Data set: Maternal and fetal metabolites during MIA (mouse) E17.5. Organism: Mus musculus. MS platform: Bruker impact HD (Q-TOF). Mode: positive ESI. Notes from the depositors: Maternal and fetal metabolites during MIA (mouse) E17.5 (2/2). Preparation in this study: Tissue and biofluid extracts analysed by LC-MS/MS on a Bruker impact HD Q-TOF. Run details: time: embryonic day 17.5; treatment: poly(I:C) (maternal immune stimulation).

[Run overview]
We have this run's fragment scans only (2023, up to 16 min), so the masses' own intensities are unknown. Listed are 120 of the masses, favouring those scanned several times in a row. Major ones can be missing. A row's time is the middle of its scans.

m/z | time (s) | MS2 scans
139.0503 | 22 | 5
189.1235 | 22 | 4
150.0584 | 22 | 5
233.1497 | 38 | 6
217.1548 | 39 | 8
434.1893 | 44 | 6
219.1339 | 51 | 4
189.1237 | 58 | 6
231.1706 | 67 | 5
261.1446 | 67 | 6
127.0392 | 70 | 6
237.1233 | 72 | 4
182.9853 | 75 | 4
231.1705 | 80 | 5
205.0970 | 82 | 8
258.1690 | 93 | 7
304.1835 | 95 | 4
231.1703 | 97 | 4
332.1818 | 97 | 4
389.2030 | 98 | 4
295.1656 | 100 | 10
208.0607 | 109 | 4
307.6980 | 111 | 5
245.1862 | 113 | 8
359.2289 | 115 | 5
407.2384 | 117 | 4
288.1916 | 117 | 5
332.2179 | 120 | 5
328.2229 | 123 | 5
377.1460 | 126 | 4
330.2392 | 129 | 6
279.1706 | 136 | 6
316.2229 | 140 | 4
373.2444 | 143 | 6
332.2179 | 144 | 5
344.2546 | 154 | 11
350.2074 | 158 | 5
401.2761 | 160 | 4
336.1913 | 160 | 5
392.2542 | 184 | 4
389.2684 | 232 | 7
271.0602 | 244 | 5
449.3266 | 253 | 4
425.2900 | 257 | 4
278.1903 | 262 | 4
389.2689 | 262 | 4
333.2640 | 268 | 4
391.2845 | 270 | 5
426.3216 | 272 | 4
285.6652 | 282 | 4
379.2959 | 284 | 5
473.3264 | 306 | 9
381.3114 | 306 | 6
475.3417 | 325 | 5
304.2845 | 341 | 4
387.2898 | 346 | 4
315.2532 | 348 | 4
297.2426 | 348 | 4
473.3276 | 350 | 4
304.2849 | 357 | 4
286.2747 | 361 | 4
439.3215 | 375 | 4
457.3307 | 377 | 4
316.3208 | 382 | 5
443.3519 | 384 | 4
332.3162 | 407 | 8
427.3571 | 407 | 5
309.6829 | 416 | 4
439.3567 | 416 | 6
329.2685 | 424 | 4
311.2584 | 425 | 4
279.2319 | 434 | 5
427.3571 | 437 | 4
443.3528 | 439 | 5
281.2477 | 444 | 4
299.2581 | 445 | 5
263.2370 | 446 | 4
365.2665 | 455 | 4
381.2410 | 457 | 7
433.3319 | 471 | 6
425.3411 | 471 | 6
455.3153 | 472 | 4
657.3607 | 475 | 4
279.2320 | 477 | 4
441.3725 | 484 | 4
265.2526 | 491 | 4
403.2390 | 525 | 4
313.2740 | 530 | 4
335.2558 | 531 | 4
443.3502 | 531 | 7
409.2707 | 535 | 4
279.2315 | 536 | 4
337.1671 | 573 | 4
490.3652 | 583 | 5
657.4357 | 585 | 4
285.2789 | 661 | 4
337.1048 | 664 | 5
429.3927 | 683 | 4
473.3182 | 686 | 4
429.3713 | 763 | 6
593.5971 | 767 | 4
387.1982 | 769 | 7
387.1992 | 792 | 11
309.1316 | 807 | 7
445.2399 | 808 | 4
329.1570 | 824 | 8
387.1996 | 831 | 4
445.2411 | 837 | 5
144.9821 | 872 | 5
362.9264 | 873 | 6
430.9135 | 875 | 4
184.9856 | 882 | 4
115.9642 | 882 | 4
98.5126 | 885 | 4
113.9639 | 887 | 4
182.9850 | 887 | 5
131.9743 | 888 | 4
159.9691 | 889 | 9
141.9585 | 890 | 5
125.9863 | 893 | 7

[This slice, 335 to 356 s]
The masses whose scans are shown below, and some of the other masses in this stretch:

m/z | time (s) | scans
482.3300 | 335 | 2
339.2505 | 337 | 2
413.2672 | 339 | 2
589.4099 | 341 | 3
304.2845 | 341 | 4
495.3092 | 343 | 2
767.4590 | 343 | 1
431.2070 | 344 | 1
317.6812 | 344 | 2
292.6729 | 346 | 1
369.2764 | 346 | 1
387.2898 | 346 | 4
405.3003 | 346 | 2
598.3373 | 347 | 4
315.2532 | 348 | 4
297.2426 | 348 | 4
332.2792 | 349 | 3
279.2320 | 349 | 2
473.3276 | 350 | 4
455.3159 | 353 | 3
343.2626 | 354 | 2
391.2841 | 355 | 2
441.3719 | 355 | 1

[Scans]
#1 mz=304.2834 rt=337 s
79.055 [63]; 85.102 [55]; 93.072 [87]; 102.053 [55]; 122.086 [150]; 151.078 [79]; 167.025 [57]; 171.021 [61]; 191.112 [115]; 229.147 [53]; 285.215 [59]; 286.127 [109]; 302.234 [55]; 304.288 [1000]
Ion formula probably C17H38NO3+. This scan alone may not settle the call.

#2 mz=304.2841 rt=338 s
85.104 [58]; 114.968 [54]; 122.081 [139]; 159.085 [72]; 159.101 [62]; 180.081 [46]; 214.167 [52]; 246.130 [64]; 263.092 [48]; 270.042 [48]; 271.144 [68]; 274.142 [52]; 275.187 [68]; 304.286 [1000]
Ion formula probably C17H38NO3+.

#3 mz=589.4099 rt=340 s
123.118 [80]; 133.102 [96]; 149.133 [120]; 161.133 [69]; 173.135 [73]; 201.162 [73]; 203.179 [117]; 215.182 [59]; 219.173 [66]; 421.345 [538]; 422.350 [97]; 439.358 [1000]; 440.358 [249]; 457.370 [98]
Ion C35H57O7+, likely [M+H]+ of C35H56O7; structure open. Confidence 0.72.
Peaks:
- m/z 123.118 C9H15+
- m/z 133.102 C10H13+
- m/z 149.133 C11H17+
- m/z 161.133 C12H17+
- m/z 203.179 C15H23+
- m/z 219.173 C15H23O+
- m/z 421.345 C30H45O+ loss of C5H12O6
- m/z 439.358 C30H47O2+ loss of C5H10O5
- m/z 457.370 C30H49O3+ loss of C5H8O4

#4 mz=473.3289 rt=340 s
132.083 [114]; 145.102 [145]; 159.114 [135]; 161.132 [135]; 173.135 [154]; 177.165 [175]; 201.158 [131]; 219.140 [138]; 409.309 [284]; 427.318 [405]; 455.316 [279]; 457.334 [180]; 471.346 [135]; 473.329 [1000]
Ion formula probably C29H45O5+.

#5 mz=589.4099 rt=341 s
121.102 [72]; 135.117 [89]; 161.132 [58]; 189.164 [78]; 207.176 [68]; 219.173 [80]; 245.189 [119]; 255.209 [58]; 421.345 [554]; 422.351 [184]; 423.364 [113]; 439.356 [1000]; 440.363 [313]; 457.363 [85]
Ion C35H57O7+, likely [M+H]+ of C35H56O7; structure open. Confidence 0.73.
Peaks:
- m/z 121.102 C9H13+
- m/z 135.117 C10H15+
- m/z 161.132 C12H17+
- m/z 189.164 C14H21+
- m/z 207.176 C14H23O+
- m/z 245.189 C17H25O+
- m/z 255.209 C19H27+
- m/z 421.345 C30H45O+ loss of C5H12O6
- m/z 423.364 C30H47O+ loss of C5H10O6
- m/z 439.356 C30H47O2+ loss of C5H10O5

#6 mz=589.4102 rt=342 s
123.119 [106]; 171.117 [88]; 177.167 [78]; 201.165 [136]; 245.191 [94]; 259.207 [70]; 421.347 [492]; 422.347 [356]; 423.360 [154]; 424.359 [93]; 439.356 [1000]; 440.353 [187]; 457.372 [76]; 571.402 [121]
Ion C35H57O7+, likely [M+H]+ of C35H56O7; structure open. Confidence 0.72.
Peaks:
- m/z 171.117 C13H15+
- m/z 201.165 C15H21+
- m/z 245.191 C17H25O+
- m/z 259.207 C18H27O+
- m/z 421.347 C30H45O+ loss of C5H12O6
- m/z 423.360 C30H47O+ loss of C5H10O6
- m/z 439.356 C30H47O2+ loss of C5H10O5
- m/z 571.402 C35H55O6+ loss of H2O

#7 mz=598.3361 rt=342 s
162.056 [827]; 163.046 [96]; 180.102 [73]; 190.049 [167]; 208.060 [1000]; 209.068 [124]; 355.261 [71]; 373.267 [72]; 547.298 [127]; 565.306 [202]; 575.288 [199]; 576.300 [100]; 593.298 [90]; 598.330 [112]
Ranked ion formulas (unconfirmed): C27H53NO11P+, score 0.18.

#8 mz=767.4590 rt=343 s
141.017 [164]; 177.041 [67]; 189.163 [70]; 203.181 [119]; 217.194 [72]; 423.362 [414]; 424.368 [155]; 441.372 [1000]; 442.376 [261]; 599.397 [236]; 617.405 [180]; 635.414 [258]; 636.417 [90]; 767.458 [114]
Tentatively Soyasaponin IV, CC1(C)CC(O)C2(C)CCC3(C)C(=CCC4C5(C)CCC(OC6OC(C(=O)O)C(O)C(O)C6OC6OCC(O)C(O)C6O)C(C)(CO)C5CCC43C)C2C1 or a related isomer (C41H66O13, [M+H]+). Confidence 0.57.
Peaks:
- m/z 141.017 C6H5O4+
- m/z 177.041 C6H9O6+
- m/z 189.163 C14H21+
- m/z 203.181 C15H23+
- m/z 217.194 C16H25+
- m/z 423.362 C30H47O+
- m/z 441.372 C30H49O2+
- m/z 617.405 C36H57O8+ loss of C5H10O5
- m/z 635.414 C36H59O9+ loss of C5H8O4
- m/z 767.458 C41H67O13+ (precursor)
Candidates for C41H66O13 [M+H]+, with the chance of each:
- Soyasaponin IV, CC1(C)CC(O)C2(C)CCC3(C)C(=CCC4C5(C)CCC(OC6OC(C(=O)O)C(O)C(O)C6OC6OCC(O)C(O)C6O)C(C)(CO)C5CCC43C)C2C1: 16%
- other: 84%

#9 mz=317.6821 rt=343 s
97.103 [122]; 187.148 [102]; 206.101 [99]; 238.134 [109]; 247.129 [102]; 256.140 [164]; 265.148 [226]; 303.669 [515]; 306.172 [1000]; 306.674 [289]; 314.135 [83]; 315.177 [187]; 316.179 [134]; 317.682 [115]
Unassigned.

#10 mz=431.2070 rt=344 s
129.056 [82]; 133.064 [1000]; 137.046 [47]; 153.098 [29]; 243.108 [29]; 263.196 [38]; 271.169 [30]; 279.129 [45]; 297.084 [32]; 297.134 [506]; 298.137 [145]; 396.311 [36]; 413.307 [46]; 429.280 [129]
Ion formula probably C24H31O7+. This scan alone may not settle the call. Confidence 0.79.
Peaks:
- m/z 129.056 C6H9O3+
- m/z 133.064 C9H9O+
- m/z 297.134 C15H21O6+ loss of C9H10O

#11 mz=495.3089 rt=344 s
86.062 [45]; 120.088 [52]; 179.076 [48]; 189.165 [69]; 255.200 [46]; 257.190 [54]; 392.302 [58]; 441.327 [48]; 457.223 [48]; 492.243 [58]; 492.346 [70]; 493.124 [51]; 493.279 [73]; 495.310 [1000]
Ion formula probably C29H44NaO5+. Another ion of the same compound would help confirm this.

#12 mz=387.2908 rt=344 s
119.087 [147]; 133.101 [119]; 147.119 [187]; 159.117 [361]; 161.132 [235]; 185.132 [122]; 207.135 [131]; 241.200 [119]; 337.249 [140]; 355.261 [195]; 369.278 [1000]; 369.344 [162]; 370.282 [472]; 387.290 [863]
Composition C25H39O3+; not identified further. Confidence 0.99. Class: Steroids and steroid derivatives.
Peaks:
- m/z 133.101 C10H13+
- m/z 159.117 C12H15+
- m/z 161.132 C12H17+
- m/z 185.132 C14H17+
- m/z 369.278 C25H37O2+ loss of H2O
- m/z 387.290 C25H39O3+ (precursor)

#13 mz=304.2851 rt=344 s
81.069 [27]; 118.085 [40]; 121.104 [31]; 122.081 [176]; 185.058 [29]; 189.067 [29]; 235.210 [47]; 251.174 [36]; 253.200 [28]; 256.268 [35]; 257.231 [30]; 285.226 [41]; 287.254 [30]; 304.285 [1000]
Ion formula probably C17H38NO3+.

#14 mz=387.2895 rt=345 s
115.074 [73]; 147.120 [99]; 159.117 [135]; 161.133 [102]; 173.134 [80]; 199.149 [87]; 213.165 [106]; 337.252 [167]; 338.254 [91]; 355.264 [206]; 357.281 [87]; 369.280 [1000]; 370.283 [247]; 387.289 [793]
Composition C25H39O3+; not identified further. Confidence 1.00. Class: Steroids and steroid derivatives.
Peaks:
- m/z 159.117 C12H15+
- m/z 161.133 C12H17+
- m/z 173.134 C13H17+
- m/z 199.149 C15H19+ loss of C10H20O3
- m/z 213.165 C16H21+ loss of C9H18O3
- m/z 337.252 C24H33O+
- m/z 355.264 C24H35O2+ loss of CH4O
- m/z 357.281 C24H37O2+ loss of CH2O
- m/z 369.280 C25H37O2+ loss of H2O
- m/z 387.289 C25H39O3+ (precursor)

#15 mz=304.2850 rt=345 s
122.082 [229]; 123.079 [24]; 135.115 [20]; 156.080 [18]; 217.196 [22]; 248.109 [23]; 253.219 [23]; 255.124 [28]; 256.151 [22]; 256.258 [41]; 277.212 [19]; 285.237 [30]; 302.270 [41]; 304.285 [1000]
Ion formula probably C17H38NO3+. Confidence 0.82.
Peaks:
- m/z 122.082 C4H12NO3+ loss of C13H26
- m/z 304.285 C17H38NO3+ (precursor)

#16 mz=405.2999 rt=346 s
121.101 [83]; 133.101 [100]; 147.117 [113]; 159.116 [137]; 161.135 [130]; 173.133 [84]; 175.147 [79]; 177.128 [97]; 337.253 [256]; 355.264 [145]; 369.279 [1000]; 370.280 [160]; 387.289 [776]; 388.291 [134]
Ion C25H41O4+, likely [M+H]+ of C25H40O4; structure open. Confidence 0.94. Class: Steroids and steroid derivatives.
Peaks:
- m/z 121.101 C9H13+
- m/z 133.101 C10H13+
- m/z 147.117 C11H15+
- m/z 173.133 C13H17+
- m/z 175.147 C13H19+
- m/z 177.128 C12H17O+
- m/z 337.253 C24H33O+
- m/z 355.264 C24H35O2+
- m/z 369.279 C25H37O2+ loss of 2 H2O
- m/z 387.289 C25H39O3+ loss of H2O

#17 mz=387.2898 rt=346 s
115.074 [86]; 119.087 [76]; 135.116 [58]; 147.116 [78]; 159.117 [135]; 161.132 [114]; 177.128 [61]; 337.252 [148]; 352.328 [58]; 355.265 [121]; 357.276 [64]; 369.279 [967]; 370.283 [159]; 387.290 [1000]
Comes out with scan 16, and the two masses fit one molecule, C25H40O4, as [M+H]+ there and [M+H-H2O]+ here. That would make the ion C25H39O3+.
Peaks:
- m/z 115.074 C6H11O2+
- m/z 119.087 C9H11+
- m/z 135.116 C10H15+
- m/z 159.117 C12H15+
- m/z 161.132 C12H17+
- m/z 177.128 C12H17O+
- m/z 337.252 C24H33O+
- m/z 355.265 C24H35O2+ loss of CH4O
- m/z 357.276 C24H37O2+ loss of CH2O
- m/z 369.279 C25H37O2+ loss of H2O
- m/z 387.290 C25H39O3+ (precursor)

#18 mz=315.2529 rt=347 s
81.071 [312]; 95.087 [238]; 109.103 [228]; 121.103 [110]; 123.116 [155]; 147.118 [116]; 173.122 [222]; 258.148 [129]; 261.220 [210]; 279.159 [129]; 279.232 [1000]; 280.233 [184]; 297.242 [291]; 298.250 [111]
Composition C18H35O4+; not identified further. Confidence 1.00.
Peaks:
- m/z 81.071 C6H9+
- m/z 95.087 C7H11+
- m/z 109.103 C8H13+
- m/z 123.116 C9H15+ loss of C9H20O4
- m/z 147.118 C11H15+
- m/z 261.220 C18H29O+ loss of 3 H2O
- m/z 279.232 C18H31O2+ loss of 2 H2O
- m/z 297.242 C18H33O3+ loss of H2O

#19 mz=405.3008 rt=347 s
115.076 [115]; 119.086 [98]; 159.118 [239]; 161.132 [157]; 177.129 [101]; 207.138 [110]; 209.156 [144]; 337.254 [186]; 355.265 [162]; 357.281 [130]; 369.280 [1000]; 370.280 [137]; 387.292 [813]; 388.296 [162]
Ion C25H41O4+, likely [M+H]+ of C25H40O4; structure open. Confidence 0.92. Class: Steroids and steroid derivatives.
Peaks:
- m/z 115.076 C6H11O2+
- m/z 119.086 C9H11+
- m/z 159.118 C12H15+
- m/z 161.132 C12H17+
- m/z 177.129 C12H17O+
- m/z 207.138 C13H19O2+ loss of C12H22O2
- m/z 337.254 C24H33O+
- m/z 355.265 C24H35O2+
- m/z 357.281 C24H37O2+ loss of CH4O2
- m/z 369.280 C25H37O2+ loss of 2 H2O
- m/z 387.292 C25H39O3+ loss of H2O

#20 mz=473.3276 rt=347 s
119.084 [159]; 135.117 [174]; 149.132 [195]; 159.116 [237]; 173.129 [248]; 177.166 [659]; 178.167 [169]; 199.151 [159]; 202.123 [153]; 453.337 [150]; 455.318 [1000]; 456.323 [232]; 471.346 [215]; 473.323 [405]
Ion C29H45O5+, likely [M+H]+ of C29H44O5; structure open. Confidence 0.89.
Peaks:
- m/z 119.084 C9H11+
- m/z 135.117 C10H15+
- m/z 149.132 C11H17+
- m/z 159.116 C12H15+
- m/z 455.318 C29H43O4+ loss of H2O
- m/z 473.323 C29H45O5+ (precursor)

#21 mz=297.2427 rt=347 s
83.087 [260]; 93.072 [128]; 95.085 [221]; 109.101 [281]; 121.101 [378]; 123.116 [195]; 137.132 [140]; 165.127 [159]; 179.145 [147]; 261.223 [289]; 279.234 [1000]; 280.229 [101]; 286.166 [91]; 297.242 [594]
Composition C18H33O3+; not identified further. Confidence 1.00.
Peaks:
- m/z 83.087 C6H11+
- m/z 95.085 C7H11+
- m/z 109.101 C8H13+ loss of C10H20O3
- m/z 121.101 C9H13+ loss of C9H20O3
- m/z 123.116 C9H15+ loss of C9H18O3
- m/z 137.132 C10H17+ loss of C8H16O3
- m/z 165.127 C11H17O+ loss of C7H16O2
- m/z 261.223 C18H29O+ loss of 2 H2O
- m/z 279.234 C18H31O2+ loss of H2O
- m/z 297.242 C18H33O3+ (precursor)

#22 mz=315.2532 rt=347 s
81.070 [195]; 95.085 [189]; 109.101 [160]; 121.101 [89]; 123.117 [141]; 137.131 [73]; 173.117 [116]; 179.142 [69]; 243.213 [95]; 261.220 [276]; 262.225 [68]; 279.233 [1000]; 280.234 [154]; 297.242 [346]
Composition C18H35O4+; not identified further. Confidence 1.00.
Peaks:
- m/z 81.070 C6H9+
- m/z 95.085 C7H11+
- m/z 109.101 C8H13+
- m/z 121.101 C9H13+
- m/z 123.117 C9H15+ loss of C9H20O4
- m/z 137.131 C10H17+ loss of C8H18O4
- m/z 173.117 C9H17O3+ loss of C9H18O
- m/z 243.213 C18H27+
- m/z 261.220 C18H29O+ loss of 3 H2O
- m/z 279.233 C18H31O2+ loss of 2 H2O
- m/z 297.242 C18H33O3+ loss of H2O

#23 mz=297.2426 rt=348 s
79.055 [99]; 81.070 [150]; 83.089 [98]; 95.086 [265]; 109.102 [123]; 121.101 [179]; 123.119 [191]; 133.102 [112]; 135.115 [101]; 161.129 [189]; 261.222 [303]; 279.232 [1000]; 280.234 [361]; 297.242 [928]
Composition C18H33O3+; not identified further. Possibly formed in the source. Confidence 1.00.
Peaks:
- m/z 79.055 C6H7+
- m/z 81.070 C6H9+
- m/z 95.086 C7H11+
- m/z 109.102 C8H13+ loss of C10H20O3
- m/z 121.101 C9H13+ loss of C9H20O3
- m/z 133.102 C10H13+
- m/z 261.222 C18H29O+ loss of 2 H2O
- m/z 279.232 C18H31O2+ loss of H2O
- m/z 297.242 C18H33O3+ (precursor)

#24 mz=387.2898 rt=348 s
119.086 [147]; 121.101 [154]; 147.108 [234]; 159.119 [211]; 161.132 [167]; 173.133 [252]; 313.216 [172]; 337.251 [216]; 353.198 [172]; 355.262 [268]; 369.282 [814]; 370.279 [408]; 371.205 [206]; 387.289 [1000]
Comes out with scan 16, and together they fit one molecule, C25H40O4, as [M+H]+ there and [M+H-H2O]+ here. The ion is then C25H39O3+.

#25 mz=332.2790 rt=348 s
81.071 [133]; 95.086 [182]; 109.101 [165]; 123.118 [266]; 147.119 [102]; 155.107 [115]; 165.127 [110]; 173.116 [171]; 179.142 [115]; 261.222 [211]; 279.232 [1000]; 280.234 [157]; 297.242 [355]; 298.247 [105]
Ion C18H38NO4+, likely [M+NH4]+ of C18H34O4; structure open. Confidence 0.96.
Peaks:
- m/z 81.071 C6H9+
- m/z 95.086 C7H11+
- m/z 109.101 C8H13+
- m/z 123.118 C9H15+
- m/z 155.107 C9H15O2+
- m/z 165.127 C11H17O+
- m/z 179.142 C12H19O+
- m/z 261.222 C18H29O+
- m/z 279.232 C18H31O2+ loss of 2 H2O + NH3
- m/z 297.242 C18H33O3+ loss of H2O + NH3

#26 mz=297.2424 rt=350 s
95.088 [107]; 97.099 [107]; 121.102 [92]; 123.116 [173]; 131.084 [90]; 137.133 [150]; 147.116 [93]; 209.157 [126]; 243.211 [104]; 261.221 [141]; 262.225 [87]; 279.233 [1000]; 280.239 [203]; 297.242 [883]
Elutes with scan 25, and the two masses fit one molecule, C18H34O4, as [M+NH4]+ there and [M+H-H2O]+ here. So this ion is probably C18H33O3+.
Peaks:
- m/z 121.102 C9H13+ loss of C9H20O3
- m/z 137.133 C10H17+ loss of C8H16O3
- m/z 147.116 C11H15+
- m/z 243.211 C18H27+ loss of 3 H2O
- m/z 261.221 C18H29O+ loss of 2 H2O
- m/z 279.233 C18H31O2+ loss of H2O
- m/z 297.242 C18H33O3+ (precursor)

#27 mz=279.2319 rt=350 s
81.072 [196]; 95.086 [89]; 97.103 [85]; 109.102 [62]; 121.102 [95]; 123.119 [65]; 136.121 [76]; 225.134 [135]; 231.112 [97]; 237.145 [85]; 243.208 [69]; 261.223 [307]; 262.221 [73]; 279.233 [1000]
Elutes with scan 25, and the two masses fit one molecule, C18H34O4, as [M+NH4]+ there and [M+H-2H2O]+ here. The ion is then C18H31O2+.

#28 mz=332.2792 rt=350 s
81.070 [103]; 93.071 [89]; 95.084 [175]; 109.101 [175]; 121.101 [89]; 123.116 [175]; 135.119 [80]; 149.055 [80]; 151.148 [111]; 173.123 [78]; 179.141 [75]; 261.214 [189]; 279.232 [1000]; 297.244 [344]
Ion formula probably C18H38NO4+. Confidence 0.63.
Peaks:
- m/z 81.070 C6H9+
- m/z 93.071 C7H9+
- m/z 109.101 C8H13+
- m/z 121.101 C9H13+
- m/z 123.116 C9H15+
- m/z 151.148 C11H19+
- m/z 279.232 C18H31O2+ loss of 2 H2O + NH3
- m/z 297.244 C18H33O3+ loss of H2O + NH3

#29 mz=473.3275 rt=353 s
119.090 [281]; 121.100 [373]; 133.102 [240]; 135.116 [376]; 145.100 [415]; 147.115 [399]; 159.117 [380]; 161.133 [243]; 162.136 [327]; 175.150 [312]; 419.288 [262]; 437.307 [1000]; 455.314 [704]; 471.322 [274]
Ion formula probably C29H45O5+. Confidence 0.84.
Peaks:
- m/z 121.100 C9H13+
- m/z 133.102 C10H13+
- m/z 135.116 C10H15+
- m/z 145.100 C11H13+
- m/z 159.117 C12H15+
- m/z 161.133 C12H17+
- m/z 175.150 C13H19+
- m/z 437.307 C29H41O3+ loss of 2 H2O
- m/z 455.314 C29H43O4+ loss of H2O

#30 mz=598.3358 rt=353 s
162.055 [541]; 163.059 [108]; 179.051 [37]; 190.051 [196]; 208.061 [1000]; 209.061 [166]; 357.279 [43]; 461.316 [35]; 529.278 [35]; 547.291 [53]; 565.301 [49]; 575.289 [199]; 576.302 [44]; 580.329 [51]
Ranked ion formulas (unconfirmed): C34H48NO8+, score 0.54. Top candidate: [M+H]+ of C34H47NO8. Assuming C34H48NO8+: assigned product ions: 580.329 C34H46NO7+, 357.279 C24H37O2+, 209.061 C14H9O2+, 208.061 C10H10NO4+, 190.051 C10H8NO3+, 162.055 C9H8NO2+.

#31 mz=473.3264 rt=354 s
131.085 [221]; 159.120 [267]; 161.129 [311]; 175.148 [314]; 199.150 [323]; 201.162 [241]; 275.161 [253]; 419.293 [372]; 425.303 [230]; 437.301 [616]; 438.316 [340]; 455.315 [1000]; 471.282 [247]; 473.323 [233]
Ion formula probably C29H45O5+.

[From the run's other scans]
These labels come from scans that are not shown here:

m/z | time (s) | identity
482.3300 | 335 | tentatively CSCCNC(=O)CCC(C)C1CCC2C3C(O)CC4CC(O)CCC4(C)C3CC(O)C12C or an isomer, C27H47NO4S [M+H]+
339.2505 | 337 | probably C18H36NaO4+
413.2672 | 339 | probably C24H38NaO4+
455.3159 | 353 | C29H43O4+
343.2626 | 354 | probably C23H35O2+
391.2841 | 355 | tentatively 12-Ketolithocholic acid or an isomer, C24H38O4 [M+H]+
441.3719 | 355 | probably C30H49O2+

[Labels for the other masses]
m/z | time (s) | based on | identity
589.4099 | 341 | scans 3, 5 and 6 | probably C35H56O7 [M+H]+
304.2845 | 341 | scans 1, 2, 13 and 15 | tentatively C17H38NO3+
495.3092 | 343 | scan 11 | tentatively C29H44NaO5+
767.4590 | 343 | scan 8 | tentatively Soyasaponin IV or an isomer, C41H66O13 [M+H]+
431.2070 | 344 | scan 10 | tentatively C24H31O7+
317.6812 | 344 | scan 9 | not assigned
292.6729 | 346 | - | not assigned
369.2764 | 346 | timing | probably [M+H-2H2O]+ of the molecule that gives 405.3003 (C25H40O4)
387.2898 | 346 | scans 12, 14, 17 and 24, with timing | probably [M+H-H2O]+ of the molecule that gives 405.3003 (C25H40O4)
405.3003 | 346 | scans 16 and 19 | probably C25H40O4 [M+H]+
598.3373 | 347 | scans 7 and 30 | not assigned
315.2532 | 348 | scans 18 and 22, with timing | probably [M+H]+ of the molecule that gives 332.2792 (C18H34O4)
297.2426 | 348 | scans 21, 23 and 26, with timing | probably [M+H-H2O]+ of the molecule that gives 332.2792 (C18H34O4)
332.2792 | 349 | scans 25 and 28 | probably C18H34O4 [M+NH4]+
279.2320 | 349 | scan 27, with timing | probably [M+H-2H2O]+ of the molecule that gives 332.2792 (C18H34O4)
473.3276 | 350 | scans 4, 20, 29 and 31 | probably C29H44O5 [M+H]+

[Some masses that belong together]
- At 346 s, 3 masses probably come from one molecule, C25H40O4: 405.3003 [M+H]+, 387.2898 [M+H-H2O]+ and 369.2764 [M+H-2H2O]+.
- At 349 s, 4 masses probably come from one molecule, C18H34O4: 332.2792 [M+NH4]+, 315.2532 [M+H]+, 297.2426 [M+H-H2O]+ and 279.2320 [M+H-2H2O]+.